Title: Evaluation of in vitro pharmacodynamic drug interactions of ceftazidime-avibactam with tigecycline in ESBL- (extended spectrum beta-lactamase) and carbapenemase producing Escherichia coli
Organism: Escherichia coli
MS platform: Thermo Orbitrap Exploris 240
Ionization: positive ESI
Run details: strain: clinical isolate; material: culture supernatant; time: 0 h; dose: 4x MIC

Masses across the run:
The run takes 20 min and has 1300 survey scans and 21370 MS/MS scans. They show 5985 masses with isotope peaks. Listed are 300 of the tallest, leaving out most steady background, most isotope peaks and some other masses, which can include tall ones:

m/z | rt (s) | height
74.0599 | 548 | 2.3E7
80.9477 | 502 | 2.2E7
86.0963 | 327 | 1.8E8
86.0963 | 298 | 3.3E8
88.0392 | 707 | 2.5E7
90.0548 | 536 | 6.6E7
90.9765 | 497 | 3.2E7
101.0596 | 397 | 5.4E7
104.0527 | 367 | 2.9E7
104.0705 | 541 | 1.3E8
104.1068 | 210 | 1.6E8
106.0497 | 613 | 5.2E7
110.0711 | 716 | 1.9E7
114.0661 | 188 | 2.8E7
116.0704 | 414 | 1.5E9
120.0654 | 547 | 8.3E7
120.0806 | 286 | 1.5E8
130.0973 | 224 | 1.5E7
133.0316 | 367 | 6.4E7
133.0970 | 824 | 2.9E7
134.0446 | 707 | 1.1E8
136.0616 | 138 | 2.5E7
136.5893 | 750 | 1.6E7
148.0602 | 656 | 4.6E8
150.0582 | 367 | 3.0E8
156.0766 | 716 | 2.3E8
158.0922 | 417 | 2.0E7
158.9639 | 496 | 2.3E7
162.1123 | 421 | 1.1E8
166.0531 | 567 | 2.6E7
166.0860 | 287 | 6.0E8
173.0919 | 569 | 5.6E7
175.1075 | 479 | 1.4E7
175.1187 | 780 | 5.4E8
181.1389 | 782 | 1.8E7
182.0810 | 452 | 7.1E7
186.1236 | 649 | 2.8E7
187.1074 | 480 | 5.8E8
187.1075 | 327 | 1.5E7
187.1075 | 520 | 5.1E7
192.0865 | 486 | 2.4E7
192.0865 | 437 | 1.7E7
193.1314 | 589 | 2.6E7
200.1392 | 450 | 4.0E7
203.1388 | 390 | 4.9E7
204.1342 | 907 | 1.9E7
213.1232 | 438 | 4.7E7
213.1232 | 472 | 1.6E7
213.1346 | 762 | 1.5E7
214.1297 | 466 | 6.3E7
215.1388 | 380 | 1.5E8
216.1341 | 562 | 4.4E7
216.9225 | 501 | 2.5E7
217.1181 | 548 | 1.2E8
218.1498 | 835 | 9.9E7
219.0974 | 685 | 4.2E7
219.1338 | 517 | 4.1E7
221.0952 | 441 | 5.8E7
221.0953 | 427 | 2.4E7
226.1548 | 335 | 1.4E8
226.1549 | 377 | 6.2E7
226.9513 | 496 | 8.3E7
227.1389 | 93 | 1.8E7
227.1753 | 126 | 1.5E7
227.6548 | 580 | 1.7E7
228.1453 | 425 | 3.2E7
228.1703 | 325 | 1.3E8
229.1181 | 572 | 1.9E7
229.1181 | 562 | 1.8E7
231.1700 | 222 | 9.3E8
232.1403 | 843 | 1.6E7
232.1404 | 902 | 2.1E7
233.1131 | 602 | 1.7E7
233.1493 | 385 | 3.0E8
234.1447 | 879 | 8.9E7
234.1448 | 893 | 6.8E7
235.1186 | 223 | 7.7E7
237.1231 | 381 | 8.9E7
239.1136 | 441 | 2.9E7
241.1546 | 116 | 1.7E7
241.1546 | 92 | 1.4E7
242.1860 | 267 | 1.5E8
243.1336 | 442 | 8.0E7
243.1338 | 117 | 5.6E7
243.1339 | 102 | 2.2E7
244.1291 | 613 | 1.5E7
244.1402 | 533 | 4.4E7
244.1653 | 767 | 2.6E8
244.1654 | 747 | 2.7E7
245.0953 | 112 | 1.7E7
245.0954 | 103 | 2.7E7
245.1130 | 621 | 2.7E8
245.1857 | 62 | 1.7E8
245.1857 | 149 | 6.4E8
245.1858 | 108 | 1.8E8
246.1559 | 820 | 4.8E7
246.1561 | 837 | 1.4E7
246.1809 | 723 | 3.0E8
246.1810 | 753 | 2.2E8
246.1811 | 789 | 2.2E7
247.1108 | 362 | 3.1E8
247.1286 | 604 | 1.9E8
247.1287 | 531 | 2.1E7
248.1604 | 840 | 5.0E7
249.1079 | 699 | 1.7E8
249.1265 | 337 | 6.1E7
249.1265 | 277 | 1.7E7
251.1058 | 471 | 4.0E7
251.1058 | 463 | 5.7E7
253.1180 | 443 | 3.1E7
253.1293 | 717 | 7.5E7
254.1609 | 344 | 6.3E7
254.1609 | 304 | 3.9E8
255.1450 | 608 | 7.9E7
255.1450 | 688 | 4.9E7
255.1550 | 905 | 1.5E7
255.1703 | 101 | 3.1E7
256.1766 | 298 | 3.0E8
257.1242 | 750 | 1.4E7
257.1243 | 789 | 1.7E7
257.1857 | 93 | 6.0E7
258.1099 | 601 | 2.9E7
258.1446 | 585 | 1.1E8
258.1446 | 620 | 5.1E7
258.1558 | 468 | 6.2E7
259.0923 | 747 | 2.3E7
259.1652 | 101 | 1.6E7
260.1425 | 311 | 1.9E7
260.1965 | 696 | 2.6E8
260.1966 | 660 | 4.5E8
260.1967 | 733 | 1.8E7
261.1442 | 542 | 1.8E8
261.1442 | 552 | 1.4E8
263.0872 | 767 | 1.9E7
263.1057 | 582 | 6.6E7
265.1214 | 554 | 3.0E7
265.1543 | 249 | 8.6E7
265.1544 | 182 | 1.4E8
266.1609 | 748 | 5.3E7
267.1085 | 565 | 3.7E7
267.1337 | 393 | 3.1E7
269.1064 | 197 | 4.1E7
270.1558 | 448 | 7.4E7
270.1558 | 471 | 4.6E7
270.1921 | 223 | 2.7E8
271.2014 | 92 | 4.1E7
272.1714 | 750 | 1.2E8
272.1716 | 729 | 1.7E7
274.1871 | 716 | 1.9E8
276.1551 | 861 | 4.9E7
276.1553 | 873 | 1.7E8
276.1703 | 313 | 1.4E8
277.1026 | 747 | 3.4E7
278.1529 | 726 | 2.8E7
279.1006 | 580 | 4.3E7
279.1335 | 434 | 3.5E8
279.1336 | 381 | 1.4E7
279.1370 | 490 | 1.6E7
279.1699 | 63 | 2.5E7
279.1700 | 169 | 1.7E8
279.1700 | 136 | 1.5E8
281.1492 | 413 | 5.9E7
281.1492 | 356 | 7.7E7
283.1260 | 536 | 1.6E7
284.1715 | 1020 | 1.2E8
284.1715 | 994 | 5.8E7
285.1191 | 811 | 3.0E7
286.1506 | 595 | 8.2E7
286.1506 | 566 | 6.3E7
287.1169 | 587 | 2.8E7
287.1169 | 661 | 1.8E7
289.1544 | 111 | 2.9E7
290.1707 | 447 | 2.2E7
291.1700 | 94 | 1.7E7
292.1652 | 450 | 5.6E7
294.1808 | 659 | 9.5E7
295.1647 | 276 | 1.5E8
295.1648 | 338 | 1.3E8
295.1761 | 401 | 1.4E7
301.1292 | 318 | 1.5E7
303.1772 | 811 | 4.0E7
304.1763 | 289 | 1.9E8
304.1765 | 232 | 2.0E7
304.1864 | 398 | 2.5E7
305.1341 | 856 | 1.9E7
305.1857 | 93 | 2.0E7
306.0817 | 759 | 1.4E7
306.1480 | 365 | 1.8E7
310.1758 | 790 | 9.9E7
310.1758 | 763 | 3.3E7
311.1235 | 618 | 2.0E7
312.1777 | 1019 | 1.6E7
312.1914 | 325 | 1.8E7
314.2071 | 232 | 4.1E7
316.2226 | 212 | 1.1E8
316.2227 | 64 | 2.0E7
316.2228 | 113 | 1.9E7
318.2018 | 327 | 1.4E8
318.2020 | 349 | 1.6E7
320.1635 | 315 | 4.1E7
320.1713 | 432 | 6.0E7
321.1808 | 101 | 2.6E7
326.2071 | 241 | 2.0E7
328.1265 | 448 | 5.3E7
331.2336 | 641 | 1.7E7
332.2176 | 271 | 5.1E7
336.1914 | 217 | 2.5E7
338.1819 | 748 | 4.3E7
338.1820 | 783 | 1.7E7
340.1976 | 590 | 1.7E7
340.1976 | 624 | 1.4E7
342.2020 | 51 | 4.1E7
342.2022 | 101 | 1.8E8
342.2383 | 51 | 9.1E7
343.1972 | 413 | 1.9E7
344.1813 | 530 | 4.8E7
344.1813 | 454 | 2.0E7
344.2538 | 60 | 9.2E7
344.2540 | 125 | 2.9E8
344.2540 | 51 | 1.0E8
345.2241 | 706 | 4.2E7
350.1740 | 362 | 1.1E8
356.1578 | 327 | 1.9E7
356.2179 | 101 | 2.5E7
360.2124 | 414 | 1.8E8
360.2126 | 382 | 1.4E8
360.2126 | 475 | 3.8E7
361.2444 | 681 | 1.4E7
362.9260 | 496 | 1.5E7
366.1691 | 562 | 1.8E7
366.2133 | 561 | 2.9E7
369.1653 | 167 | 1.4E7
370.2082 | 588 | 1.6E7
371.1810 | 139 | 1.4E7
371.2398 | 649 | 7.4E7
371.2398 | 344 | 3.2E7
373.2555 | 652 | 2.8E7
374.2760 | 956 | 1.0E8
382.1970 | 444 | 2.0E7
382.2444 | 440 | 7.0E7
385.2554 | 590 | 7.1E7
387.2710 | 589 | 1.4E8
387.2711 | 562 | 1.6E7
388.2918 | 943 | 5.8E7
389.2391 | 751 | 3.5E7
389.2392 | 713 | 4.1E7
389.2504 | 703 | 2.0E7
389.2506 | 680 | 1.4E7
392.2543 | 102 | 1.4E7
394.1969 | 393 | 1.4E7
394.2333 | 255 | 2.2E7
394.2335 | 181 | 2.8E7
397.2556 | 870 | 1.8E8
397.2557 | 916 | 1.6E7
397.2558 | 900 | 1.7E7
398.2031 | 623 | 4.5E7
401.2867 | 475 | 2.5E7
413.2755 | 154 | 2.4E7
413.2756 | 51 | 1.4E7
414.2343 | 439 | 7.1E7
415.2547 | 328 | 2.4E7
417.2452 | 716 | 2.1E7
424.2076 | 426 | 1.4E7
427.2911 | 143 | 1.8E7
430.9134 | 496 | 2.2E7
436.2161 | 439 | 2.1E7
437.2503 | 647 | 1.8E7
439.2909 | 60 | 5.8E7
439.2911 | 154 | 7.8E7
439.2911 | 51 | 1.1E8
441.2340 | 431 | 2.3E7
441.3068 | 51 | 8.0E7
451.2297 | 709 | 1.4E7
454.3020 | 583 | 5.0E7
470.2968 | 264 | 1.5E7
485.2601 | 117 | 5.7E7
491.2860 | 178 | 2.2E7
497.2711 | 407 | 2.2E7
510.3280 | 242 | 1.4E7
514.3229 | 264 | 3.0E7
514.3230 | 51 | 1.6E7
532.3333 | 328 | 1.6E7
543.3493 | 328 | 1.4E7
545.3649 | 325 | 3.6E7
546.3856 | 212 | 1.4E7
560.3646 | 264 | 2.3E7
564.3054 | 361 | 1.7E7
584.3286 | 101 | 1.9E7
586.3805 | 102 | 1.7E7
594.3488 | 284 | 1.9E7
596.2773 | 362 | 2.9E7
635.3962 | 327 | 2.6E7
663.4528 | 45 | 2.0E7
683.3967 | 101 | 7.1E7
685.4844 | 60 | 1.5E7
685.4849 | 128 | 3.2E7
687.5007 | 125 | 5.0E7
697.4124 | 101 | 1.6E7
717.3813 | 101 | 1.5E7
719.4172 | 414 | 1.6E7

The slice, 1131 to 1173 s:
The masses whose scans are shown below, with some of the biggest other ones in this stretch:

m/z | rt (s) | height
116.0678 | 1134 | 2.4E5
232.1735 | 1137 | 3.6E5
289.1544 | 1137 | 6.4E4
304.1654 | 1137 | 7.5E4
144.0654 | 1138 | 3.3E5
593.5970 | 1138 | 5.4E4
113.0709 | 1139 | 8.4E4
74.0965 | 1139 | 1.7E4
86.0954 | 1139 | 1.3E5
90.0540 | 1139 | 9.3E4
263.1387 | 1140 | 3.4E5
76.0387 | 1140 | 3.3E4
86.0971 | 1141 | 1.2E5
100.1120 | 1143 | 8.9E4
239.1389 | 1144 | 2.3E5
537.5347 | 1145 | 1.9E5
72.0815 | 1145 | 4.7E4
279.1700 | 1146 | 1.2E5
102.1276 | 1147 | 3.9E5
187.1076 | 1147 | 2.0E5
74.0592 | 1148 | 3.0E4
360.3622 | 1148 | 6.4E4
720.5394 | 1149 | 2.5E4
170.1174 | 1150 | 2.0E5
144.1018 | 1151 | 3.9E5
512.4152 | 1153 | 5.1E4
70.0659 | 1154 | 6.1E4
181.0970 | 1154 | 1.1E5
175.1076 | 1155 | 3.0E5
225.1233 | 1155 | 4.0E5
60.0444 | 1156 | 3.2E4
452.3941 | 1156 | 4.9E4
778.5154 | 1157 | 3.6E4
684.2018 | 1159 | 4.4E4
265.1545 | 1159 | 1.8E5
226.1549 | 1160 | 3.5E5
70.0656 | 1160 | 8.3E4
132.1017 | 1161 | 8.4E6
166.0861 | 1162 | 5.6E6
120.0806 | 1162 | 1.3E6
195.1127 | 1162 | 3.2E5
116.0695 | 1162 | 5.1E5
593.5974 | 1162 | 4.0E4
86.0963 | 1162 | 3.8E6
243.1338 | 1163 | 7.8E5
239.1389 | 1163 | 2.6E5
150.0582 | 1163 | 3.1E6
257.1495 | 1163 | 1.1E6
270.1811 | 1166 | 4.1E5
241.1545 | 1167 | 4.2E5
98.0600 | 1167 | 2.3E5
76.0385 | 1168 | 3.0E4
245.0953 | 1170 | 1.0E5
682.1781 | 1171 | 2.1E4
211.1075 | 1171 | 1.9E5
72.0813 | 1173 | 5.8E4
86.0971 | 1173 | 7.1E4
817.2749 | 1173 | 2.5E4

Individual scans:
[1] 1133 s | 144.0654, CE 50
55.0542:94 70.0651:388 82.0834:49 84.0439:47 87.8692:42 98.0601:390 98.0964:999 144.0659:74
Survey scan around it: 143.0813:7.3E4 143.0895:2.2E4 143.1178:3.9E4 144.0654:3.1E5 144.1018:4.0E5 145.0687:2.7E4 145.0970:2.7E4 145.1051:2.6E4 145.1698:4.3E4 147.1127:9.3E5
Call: Likely formula C6H9NO3 ([M+H]+, ion C6H10NO3+). Some main peaks are unassigned, so the spectrum may be mixed. The spectrum may be mixed.

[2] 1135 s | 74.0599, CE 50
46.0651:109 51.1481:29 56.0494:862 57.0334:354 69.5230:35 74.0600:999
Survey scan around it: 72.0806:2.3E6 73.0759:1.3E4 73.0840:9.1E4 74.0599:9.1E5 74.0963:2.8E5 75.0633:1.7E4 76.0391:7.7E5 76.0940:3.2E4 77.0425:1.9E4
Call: Likely formula C3H7NO ([M+H]+, ion C3H8NO+). Confidence 0.89.
Possible structures for C3H7NO [M+H]+ (probability):
  Aminoacetone, CC(=O)CN 0.39
  Propanamide, CCC(N)=O 0.09
  2-aminoprop-2-en-1-ol, C=C(N)CO 0.03
  other 0.49
Peak formulas, by exact mass:
  46.0651: C2H8N+ loss of CO
  56.0494: C3H6N+ loss of H2O
  57.0334: C3H5O+ loss of NH3
  74.0600: C3H8NO+ precursor

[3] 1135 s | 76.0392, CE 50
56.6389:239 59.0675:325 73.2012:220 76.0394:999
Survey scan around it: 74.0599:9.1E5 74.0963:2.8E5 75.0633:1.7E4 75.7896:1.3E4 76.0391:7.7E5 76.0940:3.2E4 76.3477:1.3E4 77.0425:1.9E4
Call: Ion formula probably C2H6NO2+. A better scan would help confirm this.

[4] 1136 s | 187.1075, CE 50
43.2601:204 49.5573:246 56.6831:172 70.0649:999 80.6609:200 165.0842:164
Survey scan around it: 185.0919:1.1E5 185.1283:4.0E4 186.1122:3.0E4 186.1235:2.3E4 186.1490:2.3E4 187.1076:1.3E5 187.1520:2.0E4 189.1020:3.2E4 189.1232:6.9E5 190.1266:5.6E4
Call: Likely formula C8H14N2O3 ([M+H]+, ion C8H15N2O3+). Confidence 0.79. Likely class: Carboxylic acids and derivatives. A better scan would help confirm this.
Possible structures for C8H14N2O3 [M+H]+ (probability):
  Alanyl-proline, CC(N)C(=O)N1CCCC1C(=O)O 0.31
  Methyl prolylglycinate, COC(=O)CNC(=O)C1CCCN1 0.04
  other 0.65
Peak formulas, by exact mass:
  70.0649: C4H8N+ loss of C4H7NO3

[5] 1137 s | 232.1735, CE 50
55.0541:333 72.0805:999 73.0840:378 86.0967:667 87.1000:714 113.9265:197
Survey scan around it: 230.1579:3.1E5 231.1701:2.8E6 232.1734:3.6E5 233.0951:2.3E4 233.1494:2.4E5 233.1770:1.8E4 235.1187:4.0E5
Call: Tentatively ValylIsoleucine, CCC(C)C(NC(=O)C(N)C(C)C)C(=O)O or a related isomer (C11H22N2O3, [M+H]+). Confidence 0.51. Likely class: Carboxylic acids and derivatives. The selected precursor is its M+1 isotope peak.

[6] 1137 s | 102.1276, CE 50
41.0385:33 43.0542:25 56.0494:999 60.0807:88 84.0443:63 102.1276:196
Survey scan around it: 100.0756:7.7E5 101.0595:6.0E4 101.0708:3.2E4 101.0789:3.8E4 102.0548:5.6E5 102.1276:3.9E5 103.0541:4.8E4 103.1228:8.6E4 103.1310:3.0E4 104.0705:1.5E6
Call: The ion is C6H16N+. The spectrum may be mixed.

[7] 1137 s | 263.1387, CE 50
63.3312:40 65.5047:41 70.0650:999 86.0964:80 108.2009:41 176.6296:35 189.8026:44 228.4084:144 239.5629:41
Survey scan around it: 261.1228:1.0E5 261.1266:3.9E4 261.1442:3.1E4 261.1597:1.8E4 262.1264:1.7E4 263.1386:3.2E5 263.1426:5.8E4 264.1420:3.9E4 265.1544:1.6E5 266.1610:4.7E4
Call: Ion formula probably C14H19N2O3+. Confidence 0.52.
Possible structures for C14H18N2O3 [M+H]+ (probability):
  Prolylyphenylalanine, O=C(O)C(Cc1ccccc1)NC(=O)C1CCCN1 0.27
  other 0.73
Peak formulas, by exact mass:
  70.0650: C4H8N+ loss of C10H11NO3
  86.0964: C5H12N+ loss of C9H7NO3

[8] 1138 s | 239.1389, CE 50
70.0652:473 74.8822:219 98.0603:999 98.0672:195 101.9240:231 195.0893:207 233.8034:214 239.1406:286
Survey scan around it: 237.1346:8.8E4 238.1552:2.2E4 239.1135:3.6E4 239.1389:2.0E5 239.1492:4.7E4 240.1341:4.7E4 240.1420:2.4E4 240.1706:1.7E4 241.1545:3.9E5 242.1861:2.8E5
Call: Ion formula probably C12H19N2O3+. Confidence 0.73.
Peak formulas, by exact mass:
  70.0652: C4H8N+ loss of C8H11NO3
  98.0603: C5H8NO+ loss of C7H11NO2
  195.0893: C10H13NO3+•
  239.1406: C12H19N2O3+ precursor

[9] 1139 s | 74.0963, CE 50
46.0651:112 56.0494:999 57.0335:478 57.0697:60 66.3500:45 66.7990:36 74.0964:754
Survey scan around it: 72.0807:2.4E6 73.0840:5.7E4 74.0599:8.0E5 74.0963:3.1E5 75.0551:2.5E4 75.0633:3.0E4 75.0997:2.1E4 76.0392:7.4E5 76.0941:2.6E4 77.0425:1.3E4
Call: Likely formula C4H11N ([M+H]+, ion C4H12N+). The spectrum may be mixed.

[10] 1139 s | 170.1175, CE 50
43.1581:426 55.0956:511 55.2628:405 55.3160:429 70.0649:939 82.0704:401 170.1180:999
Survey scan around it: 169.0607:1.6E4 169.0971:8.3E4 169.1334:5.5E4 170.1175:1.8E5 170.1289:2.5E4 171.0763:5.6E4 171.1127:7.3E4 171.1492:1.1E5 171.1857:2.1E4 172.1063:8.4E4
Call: The ion is C9H16NO2+. A better scan would help confirm this. Some main peaks are unassigned, so the spectrum may be mixed.

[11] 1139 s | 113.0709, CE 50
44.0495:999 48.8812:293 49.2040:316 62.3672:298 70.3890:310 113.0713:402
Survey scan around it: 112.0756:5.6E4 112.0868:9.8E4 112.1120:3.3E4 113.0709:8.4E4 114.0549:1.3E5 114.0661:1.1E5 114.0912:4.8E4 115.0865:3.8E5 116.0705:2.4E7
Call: The ion is C5H9N2O+. A better scan would help confirm this.

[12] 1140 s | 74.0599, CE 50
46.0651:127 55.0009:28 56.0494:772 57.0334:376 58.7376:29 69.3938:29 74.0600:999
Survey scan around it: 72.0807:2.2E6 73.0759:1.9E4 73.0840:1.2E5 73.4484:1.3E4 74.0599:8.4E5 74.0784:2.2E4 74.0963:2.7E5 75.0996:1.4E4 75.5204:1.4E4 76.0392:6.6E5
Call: Likely formula C3H7NO ([M+H]+, ion C3H8NO+). Confidence 0.89.
Possible structures for C3H7NO [M+H]+ (probability):
  Aminoacetone, CC(=O)CN 0.39
  Propanamide, CCC(N)=O 0.09
  2-aminoprop-2-en-1-ol, C=C(N)CO 0.03
  other 0.49
Peak formulas, by exact mass:
  46.0651: C2H8N+ loss of CO
  56.0494: C3H6N+ loss of H2O
  57.0334: C3H5O+ loss of NH3
  74.0600: C3H8NO+ precursor

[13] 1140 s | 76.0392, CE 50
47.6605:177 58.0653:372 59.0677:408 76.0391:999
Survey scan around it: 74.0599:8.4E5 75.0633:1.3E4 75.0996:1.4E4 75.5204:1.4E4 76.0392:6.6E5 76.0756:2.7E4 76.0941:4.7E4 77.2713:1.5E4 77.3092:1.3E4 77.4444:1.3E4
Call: Ion formula probably C2H6NO2+.

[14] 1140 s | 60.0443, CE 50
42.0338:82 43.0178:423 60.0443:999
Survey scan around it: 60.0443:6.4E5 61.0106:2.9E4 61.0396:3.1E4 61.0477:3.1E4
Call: Tentatively Acetamide, CC(N)=O or a related isomer (C2H5NO, [M+H]+). Confidence 0.52. Likely class: Carboximidic acids and derivatives.
Possible structures for C2H5NO [M+H]+ (probability):
  Acetamide, CC(N)=O 0.48
  other 0.52
Peak formulas, by exact mass:
  42.0338: C2H4N+ loss of H2O
  43.0178: C2H3O+ loss of NH3
  60.0443: C2H6NO+ precursor

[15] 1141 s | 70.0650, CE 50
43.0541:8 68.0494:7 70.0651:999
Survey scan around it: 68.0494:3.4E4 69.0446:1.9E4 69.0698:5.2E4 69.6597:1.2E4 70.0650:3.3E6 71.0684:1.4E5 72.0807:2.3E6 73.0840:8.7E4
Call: The ion is C4H8N+. Confidence 0.99.
Peak formulas, by exact mass:
  43.0541: C3H7+ loss of HCN
  70.0651: C4H8N+ precursor

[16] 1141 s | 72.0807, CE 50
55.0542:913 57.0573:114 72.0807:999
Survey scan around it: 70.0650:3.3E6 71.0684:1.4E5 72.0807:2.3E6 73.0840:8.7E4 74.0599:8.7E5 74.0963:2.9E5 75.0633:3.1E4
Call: The ion is C4H10N+. May be an in-source fragment. Confidence 1.00.
Peak formulas, by exact mass:
  55.0542: C4H7+ loss of NH3
  72.0807: C4H10N+ precursor

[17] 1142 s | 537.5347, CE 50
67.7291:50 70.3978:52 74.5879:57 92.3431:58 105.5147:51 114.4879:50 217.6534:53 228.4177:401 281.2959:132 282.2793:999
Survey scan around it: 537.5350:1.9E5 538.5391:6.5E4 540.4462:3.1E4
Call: Tentatively N-[2-(hexadecanoylamino)ethyl]hexadecanamide, CCCCCCCCCCCCCCCC(=O)NCCNC(=O)CCCCCCCCCCCCCCC or a related isomer (C34H68N2O2, [M+H]+). Confidence 0.53. Likely class: Fatty Acyls.
Peak formulas, by exact mass:
  281.2959: C18H37N2+
  282.2793: C18H36NO+

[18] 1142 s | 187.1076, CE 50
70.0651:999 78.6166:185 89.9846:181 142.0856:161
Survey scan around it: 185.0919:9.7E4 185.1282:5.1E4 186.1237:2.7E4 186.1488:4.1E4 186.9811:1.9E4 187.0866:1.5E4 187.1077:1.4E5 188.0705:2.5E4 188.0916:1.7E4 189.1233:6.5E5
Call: Likely formula C8H14N2O3 ([M+H]+, ion C8H15N2O3+). Confidence 0.84. Likely class: Carboxylic acids and derivatives.
Possible structures for C8H14N2O3 [M+H]+ (probability):
  Alanyl-proline, CC(N)C(=O)N1CCCC1C(=O)O 0.32
  other 0.68
Peak formulas, by exact mass:
  70.0651: C4H8N+ loss of C4H7NO3
  142.0856: C7H12NO2+ loss of CH3NO

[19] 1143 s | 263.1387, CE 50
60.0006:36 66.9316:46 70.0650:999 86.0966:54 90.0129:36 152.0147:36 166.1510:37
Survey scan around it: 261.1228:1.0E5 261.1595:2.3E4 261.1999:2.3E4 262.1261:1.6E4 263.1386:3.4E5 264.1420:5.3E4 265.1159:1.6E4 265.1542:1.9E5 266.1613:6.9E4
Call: Likely formula C14H18N2O3 ([M+H]+, ion C14H19N2O3+). A better scan would help confirm this. Confidence 0.91.
Possible structures for C14H18N2O3 [M+H]+ (probability):
  Prolylyphenylalanine, O=C(O)C(Cc1ccccc1)NC(=O)C1CCCN1 0.29
  other 0.71
Peak formulas, by exact mass:
  70.0650: C4H8N+ loss of C10H11NO3
  86.0966: C5H12N+ loss of C9H7NO3

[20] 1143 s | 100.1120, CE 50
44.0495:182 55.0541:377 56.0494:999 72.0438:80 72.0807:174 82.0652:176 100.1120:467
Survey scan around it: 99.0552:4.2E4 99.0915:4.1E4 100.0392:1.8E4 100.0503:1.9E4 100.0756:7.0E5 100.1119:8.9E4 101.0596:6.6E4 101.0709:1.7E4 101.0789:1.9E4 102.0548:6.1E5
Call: Likely formula C6H13N ([M+H]+, ion C6H14N+). Confidence 0.88. The spectrum may be mixed.
Possible structures for C6H13N [M+H]+ (probability):
  Cyclohexylamine, NC1CCCCC1 0.05
  4-Methylpiperidine, CC1CCNCC1 0.05
  Hexamethyleneimine, C1CCCNCC1 0.04
  other 0.86
Peak formulas, by exact mass:
  44.0495: C2H6N+ loss of C4H8
  55.0541: C4H7+ loss of C2H7N
  56.0494: C3H6N+ loss of C3H8
  72.0807: C4H10N+ loss of C2H4
  100.1120: C6H14N+ precursor

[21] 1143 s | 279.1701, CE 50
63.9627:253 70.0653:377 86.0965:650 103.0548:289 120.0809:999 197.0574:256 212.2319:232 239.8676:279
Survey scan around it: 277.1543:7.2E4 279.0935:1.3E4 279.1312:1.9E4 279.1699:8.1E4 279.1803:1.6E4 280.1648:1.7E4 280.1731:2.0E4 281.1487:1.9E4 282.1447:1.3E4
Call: Likely formula C15H22N2O3 ([M+H]+, ion C15H23N2O3+). Confidence 0.76. Likely class: Carboxylic acids and derivatives.
Possible structures for C15H22N2O3 [M+H]+ (probability):
  H-Leu-Phe-OH, CC(C)CC(N)C(=O)NC(Cc1ccccc1)C(=O)O 0.11
  H-Phe-Leu-OH, CC(C)CC(NC(=O)C(N)Cc1ccccc1)C(=O)O 0.04
  H-Ile-Phe, CCC(C)C(N)C(=O)NC(Cc1ccccc1)C(=O)O 0.04
  Phenylalanylisoleucine, CCC(C)C(NC(=O)C(N)Cc1ccccc1)C(=O)O 0.03
  other 0.78
Peak formulas, by exact mass:
  70.0653: C4H8N+
  86.0965: C5H12N+ loss of C10H11NO3
  103.0548: C8H7+ loss of C7H16N2O3
  120.0809: C8H10N+ loss of C7H13NO3

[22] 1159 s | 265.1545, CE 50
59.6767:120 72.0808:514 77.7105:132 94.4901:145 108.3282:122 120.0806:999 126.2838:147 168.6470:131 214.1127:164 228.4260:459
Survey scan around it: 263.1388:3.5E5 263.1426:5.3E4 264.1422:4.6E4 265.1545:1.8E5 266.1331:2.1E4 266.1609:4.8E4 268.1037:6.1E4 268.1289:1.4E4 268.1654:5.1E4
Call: Ion formula probably C14H21N2O3+. Confidence 0.89. Likely class: Carboxylic acids and derivatives.
Possible structures for C14H20N2O3 [M+H]+ (probability):
  Valylphenylalanine, CC(C)C(N)C(=O)NC(Cc1ccccc1)C(=O)O 0.29
  Phenylalanylvaline, CC(C)C(NC(=O)C(N)Cc1ccccc1)C(=O)O 0.09
  other 0.62
Peak formulas, by exact mass:
  72.0808: C4H10N+ loss of C10H11NO3
  120.0806: C8H10N+ loss of C6H11NO3

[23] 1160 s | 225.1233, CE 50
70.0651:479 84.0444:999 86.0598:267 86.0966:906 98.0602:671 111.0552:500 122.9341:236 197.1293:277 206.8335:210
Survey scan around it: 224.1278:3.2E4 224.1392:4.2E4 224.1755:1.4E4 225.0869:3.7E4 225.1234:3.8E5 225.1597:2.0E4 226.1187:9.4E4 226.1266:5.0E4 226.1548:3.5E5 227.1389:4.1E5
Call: The ion is C11H17N2O3+. Confidence 1.00.
Peak formulas, by exact mass:
  70.0651: C4H8N+ loss of C7H9NO3
  84.0444: C4H6NO+ loss of C7H11NO2
  86.0598: C4H8NO+ loss of C7H9NO2
  86.0966: C5H12N+ loss of C6H5NO3
  98.0602: C5H8NO+ loss of C6H9NO2
  111.0552: C5H7N2O+ loss of C6H10O2
  197.1293: C10H17N2O2+ loss of CO

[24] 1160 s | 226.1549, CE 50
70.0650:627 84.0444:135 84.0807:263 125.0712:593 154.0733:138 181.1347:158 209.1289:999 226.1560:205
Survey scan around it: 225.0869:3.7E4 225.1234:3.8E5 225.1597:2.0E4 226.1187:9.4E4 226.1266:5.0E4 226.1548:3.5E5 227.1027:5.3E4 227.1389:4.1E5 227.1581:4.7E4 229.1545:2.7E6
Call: The ion is C11H20N3O2+. Confidence 0.99. Likely class: Carboxylic acids and derivatives.
Peak formulas, by exact mass:
  70.0650: C4H8N+ loss of C7H12N2O2
  84.0444: C4H6NO+ loss of C7H14N2O
  84.0807: C5H10N+ loss of C6H10N2O2
  125.0712: C6H9N2O+ loss of C5H11NO
  154.0733: C7H10N2O2+•
  209.1289: C11H17N2O2+ loss of NH3
  226.1560: C11H20N3O2+ precursor

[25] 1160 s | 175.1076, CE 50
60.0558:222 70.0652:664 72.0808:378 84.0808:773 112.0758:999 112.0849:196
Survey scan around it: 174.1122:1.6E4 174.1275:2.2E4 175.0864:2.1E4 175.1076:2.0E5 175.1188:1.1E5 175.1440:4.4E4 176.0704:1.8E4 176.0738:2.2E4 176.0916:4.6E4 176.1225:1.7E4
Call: The ion is C7H15N2O3+. Confidence 0.99. Likely class: Carboxylic acids and derivatives.
Possible structures for C7H14N2O3 [M+H]+ (probability):
  N-epsilon-Formyl-L-lysine, NC(CCCCNC=O)C(=O)O 0.20
  other 0.80
Peak formulas, by exact mass:
  70.0652: C4H8N+ loss of C3H7NO3
  72.0808: C4H10N+ loss of C3H5NO3
  84.0808: C5H10N+ loss of C2H5NO3
  112.0758: C6H10NO+ loss of CH5NO2

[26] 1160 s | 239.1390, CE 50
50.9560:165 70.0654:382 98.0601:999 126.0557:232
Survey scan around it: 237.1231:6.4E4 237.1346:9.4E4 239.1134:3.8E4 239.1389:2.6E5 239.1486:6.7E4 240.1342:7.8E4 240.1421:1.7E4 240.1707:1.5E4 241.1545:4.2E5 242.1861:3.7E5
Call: The ion is C12H19N2O3+. Confidence 0.99.
Possible structures for C12H18N2O3 [M+H]+ (probability):
  O=C1CCCN1CC(=O)N1CC(O)(C2CC2)C1 0.14
  other 0.86
Peak formulas, by exact mass:
  70.0654: C4H8N+ loss of C8H11NO3
  98.0601: C5H8NO+ loss of C7H11NO2
  126.0557: C6H8NO2+ loss of C6H11NO

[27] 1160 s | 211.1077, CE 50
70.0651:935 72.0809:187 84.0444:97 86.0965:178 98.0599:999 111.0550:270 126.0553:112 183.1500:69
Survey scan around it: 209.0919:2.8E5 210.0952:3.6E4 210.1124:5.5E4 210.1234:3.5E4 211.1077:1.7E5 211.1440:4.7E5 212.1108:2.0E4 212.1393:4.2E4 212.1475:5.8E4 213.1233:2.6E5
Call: The ion is C10H15N2O3+. Confidence 0.99.
Possible structures for C10H14N2O3 [M+H]+ (probability):
  Cyclic-Pro-hyp, O=C1C2CC(O)CN2C(=O)C2CCCN12 0.10
  other 0.90
Peak formulas, by exact mass:
  70.0651: C4H8N+ loss of C6H7NO3
  72.0809: C4H10N+ loss of C6H5NO3
  84.0444: C4H6NO+ loss of C6H9NO2
  86.0965: C5H12N+ loss of C5H3NO3
  98.0599: C5H8NO+ loss of C5H7NO2
  111.0550: C5H7N2O+ loss of C5H8O2
  126.0553: C6H8NO2+ loss of C4H7NO

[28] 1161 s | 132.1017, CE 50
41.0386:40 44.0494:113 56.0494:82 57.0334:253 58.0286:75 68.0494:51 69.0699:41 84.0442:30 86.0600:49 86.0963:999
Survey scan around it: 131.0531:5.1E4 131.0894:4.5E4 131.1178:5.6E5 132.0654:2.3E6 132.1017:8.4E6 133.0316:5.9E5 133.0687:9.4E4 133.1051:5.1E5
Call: Level 3: C6H13NO2 | [M+H]+ | Leucine or isomer | CC(C)CC(N)C(=O)O. Class: Organic acids and derivatives > Carboxylic acids and derivatives.
Peak formulas, by exact mass:
  41.0386: C3H5+ loss of C3H9NO2
  44.0494: C2H6N+ loss of C4H8O2
  69.0699: C5H9+ loss of CH5NO2
  86.0963: C5H12N+ loss of CH2O2

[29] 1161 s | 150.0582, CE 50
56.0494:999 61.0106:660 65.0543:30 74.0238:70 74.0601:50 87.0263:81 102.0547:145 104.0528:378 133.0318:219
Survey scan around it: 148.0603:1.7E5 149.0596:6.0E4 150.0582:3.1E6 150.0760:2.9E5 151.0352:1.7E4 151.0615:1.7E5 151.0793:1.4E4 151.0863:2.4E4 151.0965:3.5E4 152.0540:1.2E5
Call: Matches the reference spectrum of Methionine. Formula C5H11NO2S, ion [M+H]+, structure CSCCC(N)C(=O)O. Class: Organic acids and derivatives / Carboxylic acids and derivatives.
Peak formulas, by exact mass:
  56.0494: C3H6N+ loss of C2H6O2S
  61.0106: C2H5S+ loss of C3H7NO2
  74.0238: C2H4NO2+ loss of C3H8S
  74.0601: C3H8NO+ loss of C2H4OS
  87.0263: C4H7S+ loss of CH5NO2
  102.0547: C4H8NO2+ loss of CH4S
  104.0528: C4H10NS+ loss of CH2O2
  133.0318: C5H9O2S+ loss of NH3

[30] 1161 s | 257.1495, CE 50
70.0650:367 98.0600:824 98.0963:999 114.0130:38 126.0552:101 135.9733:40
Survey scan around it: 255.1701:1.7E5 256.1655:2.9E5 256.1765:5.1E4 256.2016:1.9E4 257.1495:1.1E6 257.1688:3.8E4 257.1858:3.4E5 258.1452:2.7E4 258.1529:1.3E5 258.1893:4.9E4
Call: Likely formula C12H20N2O4 ([M+H]+, ion C12H21N2O4+). Confidence 0.75. Likely class: Carboxylic acids and derivatives.
Possible structures for C12H20N2O4 [M+H]+ (probability):
  CCC(C)C(NC(=O)CN1CCCC1=O)C(=O)O 0.10
  CC(C)CC(NC(=O)C1CCCN1C=O)C(=O)O (in silico) 0.06
  CCC(C)C(NC(=O)C1CCCN1C=O)C(=O)O (in silico) 0.05
  CC(C)CC(NC(=O)CN1CCCC1=O)C(=O)O 0.03
  other 0.76
Peak formulas, by exact mass:
  70.0650: C4H8N+ loss of C8H13NO4
  98.0600: C5H8NO+ loss of C7H13NO3
  98.0963: C6H12N+ loss of C6H9NO4
  126.0552: C6H8NO2+ loss of C6H13NO2

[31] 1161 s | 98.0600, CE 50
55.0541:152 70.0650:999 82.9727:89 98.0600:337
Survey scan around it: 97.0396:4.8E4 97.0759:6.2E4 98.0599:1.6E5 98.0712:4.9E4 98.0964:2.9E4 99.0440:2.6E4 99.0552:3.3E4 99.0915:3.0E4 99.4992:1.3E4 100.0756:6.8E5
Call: The ion is C5H8NO+. Confidence 0.99.
Peak formulas, by exact mass:
  55.0541: C4H7+ loss of HNCO
  70.0650: C4H8N+ loss of CO
  98.0600: C5H8NO+ precursor

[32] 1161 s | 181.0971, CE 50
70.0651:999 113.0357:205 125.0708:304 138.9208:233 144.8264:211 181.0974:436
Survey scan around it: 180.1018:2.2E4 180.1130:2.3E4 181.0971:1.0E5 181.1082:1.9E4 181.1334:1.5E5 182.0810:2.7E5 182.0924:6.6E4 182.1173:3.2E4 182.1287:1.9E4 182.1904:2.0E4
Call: The ion is C9H13N2O2+. Confidence 0.97.
Peak formulas, by exact mass:
  70.0651: C4H8N+ loss of C5H5NO2
  125.0708: C6H9N2O+ loss of C3H4O
  181.0974: C9H13N2O2+ precursor

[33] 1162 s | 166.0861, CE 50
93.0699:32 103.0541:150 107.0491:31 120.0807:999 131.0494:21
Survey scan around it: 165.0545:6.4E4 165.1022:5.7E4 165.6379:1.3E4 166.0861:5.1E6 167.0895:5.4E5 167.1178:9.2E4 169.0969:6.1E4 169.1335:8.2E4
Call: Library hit: Phenylalanine; C9H11NO2; [M+H]+; NC(Cc1ccccc1)C(=O)O. Belongs to Organic acids and derivatives / Carboxylic acids and derivatives.
Peak formulas, by exact mass:
  93.0699: C7H9+ loss of C2H3NO2
  103.0541: C8H7+ loss of CH5NO2
  107.0491: C7H7O+ loss of C2H5NO
  120.0807: C8H10N+ loss of CH2O2
  131.0494: C9H7O+ loss of H2O + NH3

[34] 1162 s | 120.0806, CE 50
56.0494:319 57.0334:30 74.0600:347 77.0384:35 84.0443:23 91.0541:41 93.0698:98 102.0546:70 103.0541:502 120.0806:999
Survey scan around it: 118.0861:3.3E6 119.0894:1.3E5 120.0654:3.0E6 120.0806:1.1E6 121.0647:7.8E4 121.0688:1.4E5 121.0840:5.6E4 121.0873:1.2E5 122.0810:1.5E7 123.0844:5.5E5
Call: The ion is C8H10N+. May be an in-source fragment. Confidence 1.00.
Peak formulas, by exact mass:
  56.0494: C3H6N+ loss of C5H4
  77.0384: C6H5+ loss of C2H5N
  91.0541: C7H7+ loss of CH3N
  93.0698: C7H9+ loss of HCN
  103.0541: C8H7+ loss of NH3
  120.0806: C8H10N+ precursor

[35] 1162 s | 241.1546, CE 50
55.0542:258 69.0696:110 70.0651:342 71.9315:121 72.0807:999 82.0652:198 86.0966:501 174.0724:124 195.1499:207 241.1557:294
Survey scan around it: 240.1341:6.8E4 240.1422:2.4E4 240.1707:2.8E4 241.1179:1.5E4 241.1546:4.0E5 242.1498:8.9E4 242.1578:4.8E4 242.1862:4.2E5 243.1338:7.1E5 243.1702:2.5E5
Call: The ion is C12H21N2O3+. Confidence 1.00. Likely class: Carboxylic acids and derivatives.
Peak formulas, by exact mass:
  55.0542: C4H7+ loss of C8H14N2O3
  69.0696: C5H9+ loss of C7H12N2O3
  70.0651: C4H8N+ loss of C8H13NO3
  72.0807: C4H10N+ loss of C8H11NO3
  82.0652: C5H8N+ loss of C7H13NO3
  86.0966: C5H12N+ loss of C7H9NO3
  195.1499: C11H19N2O+ loss of CH2O2
  241.1557: C12H21N2O3+ precursor

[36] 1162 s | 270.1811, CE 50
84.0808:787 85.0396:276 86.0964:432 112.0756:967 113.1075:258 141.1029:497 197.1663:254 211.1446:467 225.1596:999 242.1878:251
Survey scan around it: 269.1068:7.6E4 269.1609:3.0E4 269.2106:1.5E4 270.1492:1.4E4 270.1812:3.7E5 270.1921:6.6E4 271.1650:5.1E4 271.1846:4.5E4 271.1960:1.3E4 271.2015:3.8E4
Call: The ion is C13H24N3O3+. Confidence 0.94. Likely class: Carboxylic acids and derivatives.
Peak formulas, by exact mass:
  84.0808: C5H10N+ loss of C8H14N2O3
  85.0396: C3H5N2O+ loss of C10H19NO2
  86.0964: C5H12N+ loss of C8H12N2O3
  112.0756: C6H10NO+ loss of C7H14N2O2
  113.1075: C6H13N2+ loss of C7H11NO3
  141.1029: C7H13N2O+ loss of C6H11NO2
  211.1446: C11H19N2O2+ loss of C2H5NO
  225.1596: C12H21N2O2+ loss of CH3NO

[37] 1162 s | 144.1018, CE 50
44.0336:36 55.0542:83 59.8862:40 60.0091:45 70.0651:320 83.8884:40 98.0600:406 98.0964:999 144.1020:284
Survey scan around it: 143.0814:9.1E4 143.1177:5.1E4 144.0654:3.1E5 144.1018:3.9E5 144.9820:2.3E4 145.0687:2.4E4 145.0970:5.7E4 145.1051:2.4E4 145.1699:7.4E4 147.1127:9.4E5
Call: The ion is C7H14NO2+. Confidence 1.00.
Peak formulas, by exact mass:
  55.0542: C4H7+ loss of C3H7NO2
  70.0651: C4H8N+ loss of C3H6O2
  98.0600: C5H8NO+ loss of C2H6O
  98.0964: C6H12N+ loss of CH2O2
  144.1020: C7H14NO2+ precursor

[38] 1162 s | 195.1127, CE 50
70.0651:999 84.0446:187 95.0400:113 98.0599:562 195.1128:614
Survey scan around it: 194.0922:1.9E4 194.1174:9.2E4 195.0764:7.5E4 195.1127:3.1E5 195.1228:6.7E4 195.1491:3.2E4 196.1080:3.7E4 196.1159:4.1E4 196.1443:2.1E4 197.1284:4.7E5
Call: The ion is C10H15N2O2+. Confidence 1.00.
Peak formulas, by exact mass:
  70.0651: C4H8N+ loss of C6H7NO2
  84.0446: C4H6NO+ loss of C6H9NO
  98.0599: C5H8NO+ loss of C5H7NO
  195.1128: C10H15N2O2+ precursor

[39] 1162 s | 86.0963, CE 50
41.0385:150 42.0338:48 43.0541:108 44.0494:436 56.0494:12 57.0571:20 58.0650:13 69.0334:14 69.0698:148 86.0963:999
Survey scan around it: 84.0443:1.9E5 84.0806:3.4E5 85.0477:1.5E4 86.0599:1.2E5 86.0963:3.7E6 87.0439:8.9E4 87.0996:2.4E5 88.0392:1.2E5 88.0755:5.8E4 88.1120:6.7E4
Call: The ion is C5H12N+. Confidence 1.00.
Peak formulas, by exact mass:
  41.0385: C3H5+ loss of C2H7N
  42.0338: C2H4N+ loss of C3H8
  43.0541: C3H7+ loss of C2H5N
  44.0494: C2H6N+ loss of C3H6
  69.0698: C5H9+ loss of NH3
  86.0963: C5H12N+ precursor

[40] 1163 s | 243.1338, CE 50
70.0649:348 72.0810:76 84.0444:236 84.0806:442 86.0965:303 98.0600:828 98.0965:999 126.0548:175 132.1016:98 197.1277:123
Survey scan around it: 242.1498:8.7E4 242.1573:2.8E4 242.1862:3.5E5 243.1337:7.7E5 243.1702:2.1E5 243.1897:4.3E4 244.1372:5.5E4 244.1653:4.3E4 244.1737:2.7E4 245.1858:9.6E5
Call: The ion is C11H19N2O4+. Confidence 0.99.
Peak formulas, by exact mass:
  70.0649: C4H8N+ loss of C7H11NO4
  72.0810: C4H10N+ loss of C7H9NO4
  84.0444: C4H6NO+ loss of C7H13NO3
  84.0806: C5H10N+ loss of C6H9NO4
  86.0965: C5H12N+ loss of C6H7NO4
  98.0600: C5H8NO+ loss of C6H11NO3
  98.0965: C6H12N+ loss of C5H7NO4
  126.0548: C6H8NO2+ loss of C5H11NO2
  132.1016: C6H14NO2+ loss of C5H5NO2
  197.1277: C10H17N2O2+ loss of CH2O2

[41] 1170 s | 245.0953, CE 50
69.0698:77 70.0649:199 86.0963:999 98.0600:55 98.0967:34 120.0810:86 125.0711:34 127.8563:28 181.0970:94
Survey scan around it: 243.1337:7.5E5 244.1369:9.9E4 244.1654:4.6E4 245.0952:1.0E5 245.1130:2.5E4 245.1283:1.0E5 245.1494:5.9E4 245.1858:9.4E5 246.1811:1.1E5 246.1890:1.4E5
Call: Likely formula C10H16N2O3S ([M+H]+, ion C10H17N2O3S+). Confidence 0.74. Likely class: Carboxylic acids and derivatives. The spectrum may be mixed.
Possible structures for C10H16N2O3S [M+H]+ (probability):
  Cyclo(L-Pro-OMet), C[S+]([O-])CCC1NC(=O)C2CCCN2C1=O 0.15
  other 0.85
Peak formulas, by exact mass:
  69.0698: C5H9+ loss of C5H8N2O3S
  70.0649: C4H8N+ loss of C6H9NO3S
  86.0963: C5H12N+ loss of C5H5NO3S
  98.0600: C5H8NO+ loss of C5H9NO2S
  120.0810: C8H10N+ loss of C2H7NO3S
  181.0970: C9H13N2O2+ loss of CH4OS

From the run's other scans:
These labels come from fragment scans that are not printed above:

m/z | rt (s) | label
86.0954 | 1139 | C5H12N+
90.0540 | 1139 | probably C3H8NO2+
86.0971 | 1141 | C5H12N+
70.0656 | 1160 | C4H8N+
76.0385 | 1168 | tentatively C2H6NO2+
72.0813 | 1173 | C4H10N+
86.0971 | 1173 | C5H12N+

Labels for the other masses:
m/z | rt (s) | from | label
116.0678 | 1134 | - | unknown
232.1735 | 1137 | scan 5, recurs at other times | perhaps an isotope peak of C11H23N2O3+ (perhaps background, or a peak's tail)
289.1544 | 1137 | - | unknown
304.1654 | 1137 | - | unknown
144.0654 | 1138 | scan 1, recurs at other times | probably C6H9NO3 [M+H]+ (the spectrum may be mixed) (perhaps background, or a peak's tail)
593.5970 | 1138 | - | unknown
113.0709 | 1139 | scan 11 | probably C5H9N2O+
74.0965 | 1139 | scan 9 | probably C4H11N [M+H]+ (the spectrum may be mixed)
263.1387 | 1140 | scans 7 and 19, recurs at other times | probably C14H18N2O3 [M+H]+ (perhaps background, or a peak's tail)
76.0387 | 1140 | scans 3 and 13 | tentatively C2H6NO2+
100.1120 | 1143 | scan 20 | probably C6H13N [M+H]+ (the spectrum may be mixed)
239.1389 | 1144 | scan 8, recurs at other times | tentatively C12H19N2O3+ (perhaps background, or a peak's tail)
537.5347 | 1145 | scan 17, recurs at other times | tentatively N-[2-(hexadecanoylamino)ethyl]hexadecanamide or an isomer, C34H68N2O2 [M+H]+, usually a lab contaminant (perhaps background, or a peak's tail)
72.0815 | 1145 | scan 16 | C4H10N+
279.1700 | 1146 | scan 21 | probably C15H22N2O3 [M+H]+
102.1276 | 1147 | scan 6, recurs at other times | probably C6H16N+ (the spectrum may be mixed) (perhaps background, or a peak's tail)
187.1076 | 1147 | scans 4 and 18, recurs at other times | probably C8H14N2O3 [M+H]+ (perhaps background, or a peak's tail)
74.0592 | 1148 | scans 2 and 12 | probably C3H7NO [M+H]+
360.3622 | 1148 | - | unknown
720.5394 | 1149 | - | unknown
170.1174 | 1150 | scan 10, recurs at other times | probably C9H16NO2+ (the spectrum may be mixed) (perhaps background, or a peak's tail)
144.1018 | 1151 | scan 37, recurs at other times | C7H14NO2+ (perhaps background, or a peak's tail)
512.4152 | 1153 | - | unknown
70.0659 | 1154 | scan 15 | C4H8N+
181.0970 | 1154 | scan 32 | C9H13N2O2+
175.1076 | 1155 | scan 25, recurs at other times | C7H15N2O3+ (perhaps background, or a peak's tail)
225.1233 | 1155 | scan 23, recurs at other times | C11H17N2O3+ (perhaps background, or a peak's tail)
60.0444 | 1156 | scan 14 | tentatively Acetamide or an isomer, C2H5NO [M+H]+
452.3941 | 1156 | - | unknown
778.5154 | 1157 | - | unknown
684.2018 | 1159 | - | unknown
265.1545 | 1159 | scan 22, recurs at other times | tentatively C14H21N2O3+ (perhaps background, or a peak's tail)
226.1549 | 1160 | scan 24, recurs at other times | C11H20N3O2+ (perhaps background, or a peak's tail)
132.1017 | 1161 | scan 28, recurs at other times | tentatively Leucine or an isomer, C6H13NO2 [M+H]+ (perhaps background, or a peak's tail)
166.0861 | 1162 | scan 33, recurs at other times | putatively Phenylalanine, C9H11NO2 [M+H]+ (perhaps background, or a peak's tail)
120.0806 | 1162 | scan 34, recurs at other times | C8H10N+ (perhaps background, or a peak's tail)
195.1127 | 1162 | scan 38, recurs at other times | C10H15N2O2+ (perhaps background, or a peak's tail)
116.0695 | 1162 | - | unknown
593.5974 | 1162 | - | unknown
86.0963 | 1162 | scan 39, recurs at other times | C5H12N+ (perhaps background, or a peak's tail)
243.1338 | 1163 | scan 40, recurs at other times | C11H19N2O4+ (perhaps background, or a peak's tail)
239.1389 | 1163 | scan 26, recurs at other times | C12H19N2O3+ (perhaps background, or a peak's tail)
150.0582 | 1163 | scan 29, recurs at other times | putatively Methionine, C5H11NO2S [M+H]+ (perhaps background, or a peak's tail)
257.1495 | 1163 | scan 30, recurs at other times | probably C12H20N2O4 [M+H]+ (perhaps background, or a peak's tail)
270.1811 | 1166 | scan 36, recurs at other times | C13H24N3O3+ (perhaps background, or a peak's tail)
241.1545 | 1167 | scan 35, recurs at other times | C12H21N2O3+ (perhaps background, or a peak's tail)
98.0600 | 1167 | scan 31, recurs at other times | C5H8NO+ (perhaps background, or a peak's tail)
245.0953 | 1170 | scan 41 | probably C10H16N2O3S [M+H]+ (the spectrum may be mixed)
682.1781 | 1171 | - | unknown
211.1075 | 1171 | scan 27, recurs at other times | C10H15N2O3+ (perhaps background, or a peak's tail)
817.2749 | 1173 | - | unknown